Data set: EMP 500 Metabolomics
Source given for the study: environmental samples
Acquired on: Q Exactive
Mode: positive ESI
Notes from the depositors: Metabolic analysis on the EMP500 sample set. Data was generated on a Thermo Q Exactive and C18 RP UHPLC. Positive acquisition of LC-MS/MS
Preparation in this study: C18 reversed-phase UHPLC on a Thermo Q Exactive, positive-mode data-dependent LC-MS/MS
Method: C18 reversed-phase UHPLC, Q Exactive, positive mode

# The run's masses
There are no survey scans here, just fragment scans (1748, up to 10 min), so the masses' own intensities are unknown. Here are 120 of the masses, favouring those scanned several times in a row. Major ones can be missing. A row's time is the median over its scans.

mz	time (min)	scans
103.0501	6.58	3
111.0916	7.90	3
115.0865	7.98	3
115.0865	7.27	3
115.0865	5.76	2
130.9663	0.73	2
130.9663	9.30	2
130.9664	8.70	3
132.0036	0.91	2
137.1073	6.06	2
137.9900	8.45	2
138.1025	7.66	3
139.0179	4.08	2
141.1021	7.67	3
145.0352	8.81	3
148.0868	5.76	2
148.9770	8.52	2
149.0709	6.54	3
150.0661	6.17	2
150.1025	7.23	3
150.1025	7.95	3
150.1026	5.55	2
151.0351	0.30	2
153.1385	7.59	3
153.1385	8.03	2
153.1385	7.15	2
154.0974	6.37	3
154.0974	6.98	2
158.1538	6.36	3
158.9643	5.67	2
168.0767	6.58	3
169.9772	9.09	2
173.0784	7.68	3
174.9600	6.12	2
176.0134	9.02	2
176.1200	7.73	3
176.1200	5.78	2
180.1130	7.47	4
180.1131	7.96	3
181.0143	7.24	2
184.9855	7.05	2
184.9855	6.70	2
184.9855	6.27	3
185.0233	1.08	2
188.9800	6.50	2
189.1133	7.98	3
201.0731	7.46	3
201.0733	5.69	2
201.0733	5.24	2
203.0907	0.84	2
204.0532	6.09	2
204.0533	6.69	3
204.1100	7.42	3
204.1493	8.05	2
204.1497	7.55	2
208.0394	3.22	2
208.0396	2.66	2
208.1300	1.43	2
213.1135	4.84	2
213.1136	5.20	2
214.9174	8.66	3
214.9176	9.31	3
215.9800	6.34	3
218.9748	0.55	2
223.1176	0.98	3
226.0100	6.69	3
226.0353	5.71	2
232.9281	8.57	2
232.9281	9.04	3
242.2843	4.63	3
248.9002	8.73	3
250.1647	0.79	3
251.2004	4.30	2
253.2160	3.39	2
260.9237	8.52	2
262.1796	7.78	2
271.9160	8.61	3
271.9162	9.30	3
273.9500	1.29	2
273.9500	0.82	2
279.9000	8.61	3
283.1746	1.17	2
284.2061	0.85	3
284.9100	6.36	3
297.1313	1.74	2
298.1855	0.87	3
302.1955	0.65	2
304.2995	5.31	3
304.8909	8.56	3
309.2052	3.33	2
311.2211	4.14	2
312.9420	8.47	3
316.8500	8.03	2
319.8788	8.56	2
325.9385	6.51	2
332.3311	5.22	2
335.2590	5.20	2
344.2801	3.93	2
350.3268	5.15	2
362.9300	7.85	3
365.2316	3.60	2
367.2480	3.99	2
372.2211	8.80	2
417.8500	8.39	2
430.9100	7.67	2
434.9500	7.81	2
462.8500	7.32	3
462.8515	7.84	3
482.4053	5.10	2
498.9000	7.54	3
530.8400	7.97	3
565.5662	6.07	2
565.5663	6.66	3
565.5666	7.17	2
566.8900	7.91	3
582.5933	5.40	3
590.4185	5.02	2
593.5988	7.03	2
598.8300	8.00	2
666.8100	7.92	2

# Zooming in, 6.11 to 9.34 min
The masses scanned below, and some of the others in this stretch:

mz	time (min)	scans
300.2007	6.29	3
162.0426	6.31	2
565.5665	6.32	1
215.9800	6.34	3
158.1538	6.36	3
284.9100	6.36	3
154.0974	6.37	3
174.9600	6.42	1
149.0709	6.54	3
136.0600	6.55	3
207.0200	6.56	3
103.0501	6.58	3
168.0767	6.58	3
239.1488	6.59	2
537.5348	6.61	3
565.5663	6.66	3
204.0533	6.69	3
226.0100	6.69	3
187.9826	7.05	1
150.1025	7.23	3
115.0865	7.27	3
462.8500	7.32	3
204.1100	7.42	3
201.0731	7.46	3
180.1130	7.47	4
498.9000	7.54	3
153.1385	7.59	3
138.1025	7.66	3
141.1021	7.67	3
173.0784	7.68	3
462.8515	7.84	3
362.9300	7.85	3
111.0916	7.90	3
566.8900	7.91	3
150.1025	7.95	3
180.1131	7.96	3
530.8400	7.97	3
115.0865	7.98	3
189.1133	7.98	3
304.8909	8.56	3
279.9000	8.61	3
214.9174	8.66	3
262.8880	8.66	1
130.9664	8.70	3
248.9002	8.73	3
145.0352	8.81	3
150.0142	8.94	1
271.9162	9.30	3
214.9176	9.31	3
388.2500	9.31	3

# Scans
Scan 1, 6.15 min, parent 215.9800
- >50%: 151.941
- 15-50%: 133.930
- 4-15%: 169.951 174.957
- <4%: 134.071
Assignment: Reads as inorganic or metal-containing ion. (p = 0.80)

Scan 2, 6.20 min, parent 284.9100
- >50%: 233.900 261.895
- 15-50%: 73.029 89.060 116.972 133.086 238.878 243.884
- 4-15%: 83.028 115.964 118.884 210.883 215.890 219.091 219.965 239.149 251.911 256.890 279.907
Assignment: Reads as inorganic or metal-containing ion. (p = 0.80)

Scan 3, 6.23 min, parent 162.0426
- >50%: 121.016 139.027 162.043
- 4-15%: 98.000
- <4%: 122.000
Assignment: Likely calcium adduct ion: CaC2H10N4O2+. (p = 0.67)

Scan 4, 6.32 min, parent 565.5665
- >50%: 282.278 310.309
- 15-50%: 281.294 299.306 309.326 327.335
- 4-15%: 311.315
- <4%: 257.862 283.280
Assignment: [M+H]+ of C36H72N2O2; probably N-[2-(hexadecanoylamino)ethyl]octadecanamide, CCCCCCCCCCCCCCCCCC(=O)NCCNC(=O)CCCCCCCCCCCCCCC or a near isomer. (p = 0.73).
Peaks:
  281.294 C18H37N2+
  282.278 C18H36NO+
  299.306 C18H39N2O+
  309.326 C20H41N2+
  310.309 C20H40NO+

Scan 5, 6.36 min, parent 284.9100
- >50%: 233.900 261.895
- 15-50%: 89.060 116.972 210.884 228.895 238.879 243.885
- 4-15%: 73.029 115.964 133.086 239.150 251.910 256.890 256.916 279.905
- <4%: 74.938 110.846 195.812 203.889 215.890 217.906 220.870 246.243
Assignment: Reads as inorganic or metal-containing ion. (p = 0.80)

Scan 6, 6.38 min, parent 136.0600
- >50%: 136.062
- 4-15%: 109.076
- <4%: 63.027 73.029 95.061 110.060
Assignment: Ion formula probably C4H10NO4+. A better scan would help confirm this.

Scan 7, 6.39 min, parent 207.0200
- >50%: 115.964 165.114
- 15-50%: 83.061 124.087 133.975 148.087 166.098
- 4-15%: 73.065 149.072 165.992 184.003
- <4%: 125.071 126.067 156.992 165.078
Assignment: No confident match or formula.

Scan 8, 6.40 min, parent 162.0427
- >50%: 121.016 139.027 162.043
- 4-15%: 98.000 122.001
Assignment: Likely calcium adduct ion: CaC2H10N4O2+. (p = 0.67)

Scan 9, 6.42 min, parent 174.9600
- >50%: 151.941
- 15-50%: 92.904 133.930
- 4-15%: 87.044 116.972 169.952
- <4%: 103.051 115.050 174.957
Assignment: Reads as inorganic or metal-containing ion. (p = 0.80)

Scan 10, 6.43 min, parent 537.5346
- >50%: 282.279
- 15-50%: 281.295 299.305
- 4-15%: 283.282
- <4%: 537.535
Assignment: [M+H]+ of C34H68N2O2; a weak lead is N-[2-(hexadecanoylamino)ethyl]hexadecanamide, CCCCCCCCCCCCCCCC(=O)NCCNC(=O)CCCCCCCCCCCCCCC or something close to it. (p = 0.68).
Peaks:
  281.295 C18H37N2+
  282.279 C18H36NO+
  299.305 C18H39N2O+
  537.535 precursor

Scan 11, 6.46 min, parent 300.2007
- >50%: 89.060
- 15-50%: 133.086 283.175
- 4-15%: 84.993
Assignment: [M+NH4]+ of C12H26O7; probably Hexaethylene glycol, OCCOCCOCCOCCOCCOCCO or a near isomer. (p = 0.83). Likely class: Organooxygen compounds.
Peaks:
  84.993 C3HO3+
  89.060 C4H9O2+
  133.086 C6H13O3+
  283.175 C12H27O7+ loss of NH3
Candidates for C12H26O7 [M+NH4]+, with the chance of each:
  Hexaethylene glycol, OCCOCCOCCOCCOCCOCCO: 47%
  other: 53%

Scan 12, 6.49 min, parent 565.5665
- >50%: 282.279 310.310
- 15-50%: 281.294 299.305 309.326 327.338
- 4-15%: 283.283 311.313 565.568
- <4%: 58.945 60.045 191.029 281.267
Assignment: [M+H]+ of C36H72N2O2; probably N-[2-(hexadecanoylamino)ethyl]octadecanamide, CCCCCCCCCCCCCCCCCC(=O)NCCNC(=O)CCCCCCCCCCCCCCC or a near isomer. (p = 0.73).
Peaks:
  281.294 C18H37N2+
  282.279 C18H36NO+
  299.305 C18H39N2O+
  309.326 C20H41N2+
  310.310 C20H40NO+
  327.338 C20H43N2O+
  565.568 precursor

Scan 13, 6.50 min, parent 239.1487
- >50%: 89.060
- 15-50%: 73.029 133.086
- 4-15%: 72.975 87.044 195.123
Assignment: [M+H]+ of C10H22O6, probably pentaethylene glycol, OCCOCCOCCOCCOCCO. (p = 0.88).
Peaks:
  73.029 C3H5O2+
  87.044 C4H7O2+
  89.060 C4H9O2+ from *CCOCCO
  133.086 C6H13O3+ from *CCOCCOCCO
  195.123 C8H19O5+ loss of C2H4O
Candidates for C10H22O6 [M+H]+, with the chance of each:
  pentaethylene glycol, OCCOCCOCCOCCOCCO: 88%
  other: 12%

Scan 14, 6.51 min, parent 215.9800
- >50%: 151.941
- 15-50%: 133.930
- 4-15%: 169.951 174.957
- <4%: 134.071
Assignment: Reads as inorganic or metal-containing ion. (p = 0.80)

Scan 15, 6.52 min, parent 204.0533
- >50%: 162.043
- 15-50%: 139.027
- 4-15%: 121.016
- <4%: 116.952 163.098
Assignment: Ion C8H11KN3O+, likely [M+K]+ of C8H11N3O; structure open. Another ion of the same compound would help confirm this. (p = 0.82).
Peaks:
  121.016 C4H6KN2+ loss of C4H5NO
  139.027 C4H8KN2O+ loss of C4H3N
  162.043 C6H9KN3+ loss of C2H2O

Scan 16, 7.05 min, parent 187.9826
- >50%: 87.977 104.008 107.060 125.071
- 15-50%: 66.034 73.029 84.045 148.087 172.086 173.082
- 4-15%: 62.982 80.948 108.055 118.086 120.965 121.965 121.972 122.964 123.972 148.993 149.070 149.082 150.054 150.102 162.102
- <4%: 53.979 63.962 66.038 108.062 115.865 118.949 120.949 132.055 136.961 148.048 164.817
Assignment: Reads as inorganic or metal-containing ion. A better scan would help confirm this. (p = 0.68)

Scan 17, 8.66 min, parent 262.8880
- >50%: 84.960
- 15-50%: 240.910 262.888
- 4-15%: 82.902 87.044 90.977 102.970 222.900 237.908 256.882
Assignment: Reads as inorganic or metal-containing ion. (p = 0.80)

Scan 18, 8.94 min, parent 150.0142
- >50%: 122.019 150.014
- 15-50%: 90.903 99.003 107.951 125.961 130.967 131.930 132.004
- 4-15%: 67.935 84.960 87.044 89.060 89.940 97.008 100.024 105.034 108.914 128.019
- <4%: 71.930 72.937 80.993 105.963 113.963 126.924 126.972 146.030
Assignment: Reads as inorganic or metal-containing ion. A better scan would help confirm this. (p = 0.78)

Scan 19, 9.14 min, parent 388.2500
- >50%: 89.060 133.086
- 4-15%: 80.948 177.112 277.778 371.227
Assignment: Small ions: 89.060 C4H9O2+. Tentative formulas, best first: C20H38NO4S+ 0.62.

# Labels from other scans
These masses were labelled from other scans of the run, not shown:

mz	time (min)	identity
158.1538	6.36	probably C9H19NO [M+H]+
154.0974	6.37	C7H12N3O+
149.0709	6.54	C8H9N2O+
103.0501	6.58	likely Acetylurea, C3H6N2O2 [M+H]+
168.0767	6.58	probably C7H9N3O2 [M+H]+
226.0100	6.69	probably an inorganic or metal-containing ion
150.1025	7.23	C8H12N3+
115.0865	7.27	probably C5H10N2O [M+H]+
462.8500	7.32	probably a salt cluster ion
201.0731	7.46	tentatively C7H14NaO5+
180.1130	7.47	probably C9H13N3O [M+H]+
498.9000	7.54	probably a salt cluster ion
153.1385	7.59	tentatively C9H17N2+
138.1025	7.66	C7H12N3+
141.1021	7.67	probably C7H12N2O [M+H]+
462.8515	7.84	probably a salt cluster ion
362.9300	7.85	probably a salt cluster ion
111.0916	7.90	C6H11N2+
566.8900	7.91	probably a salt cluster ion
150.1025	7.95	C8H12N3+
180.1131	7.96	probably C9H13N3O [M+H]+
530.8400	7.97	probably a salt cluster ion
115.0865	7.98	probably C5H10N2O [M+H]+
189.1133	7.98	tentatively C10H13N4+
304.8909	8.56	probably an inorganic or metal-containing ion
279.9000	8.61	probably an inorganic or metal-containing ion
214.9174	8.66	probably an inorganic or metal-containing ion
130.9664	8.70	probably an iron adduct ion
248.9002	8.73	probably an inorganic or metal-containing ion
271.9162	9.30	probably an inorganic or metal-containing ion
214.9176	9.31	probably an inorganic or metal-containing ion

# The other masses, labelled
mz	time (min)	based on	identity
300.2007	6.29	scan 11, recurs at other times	likely Hexaethylene glycol or an isomer, C12H26O7 [M+NH4]+, usually a lab contaminant (perhaps background, or a peak's tail)
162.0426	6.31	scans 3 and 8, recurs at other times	probably a calcium adduct ion (perhaps background, or a peak's tail)
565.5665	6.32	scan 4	likely N-[2-(hexadecanoylamino)ethyl]octadecanamide or an isomer, C36H72N2O2 [M+H]+, usually a lab contaminant
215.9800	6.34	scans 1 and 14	probably an inorganic or metal-containing ion
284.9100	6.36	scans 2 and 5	probably an inorganic or metal-containing ion
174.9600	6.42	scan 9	probably an inorganic or metal-containing ion
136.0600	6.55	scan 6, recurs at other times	tentatively C4H10NO4+ (perhaps background, or a peak's tail)
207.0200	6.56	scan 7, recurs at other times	not assigned (perhaps background, or a peak's tail)
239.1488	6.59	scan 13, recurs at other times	likely pentaethylene glycol, C10H22O6 [M+H]+, usually a lab contaminant (perhaps background, or a peak's tail)
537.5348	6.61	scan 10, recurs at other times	tentatively N-[2-(hexadecanoylamino)ethyl]hexadecanamide or an isomer, C34H68N2O2 [M+H]+, usually a lab contaminant (perhaps background, or a peak's tail)
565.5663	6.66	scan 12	likely N-[2-(hexadecanoylamino)ethyl]octadecanamide or an isomer, C36H72N2O2 [M+H]+, usually a lab contaminant
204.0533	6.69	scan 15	probably C8H11N3O [M+K]+
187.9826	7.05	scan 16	probably an inorganic or metal-containing ion
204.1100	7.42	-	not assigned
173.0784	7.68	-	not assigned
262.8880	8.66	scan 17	probably an inorganic or metal-containing ion
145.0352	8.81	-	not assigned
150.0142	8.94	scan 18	probably an inorganic or metal-containing ion
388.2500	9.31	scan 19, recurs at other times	not assigned (perhaps background, or a peak's tail)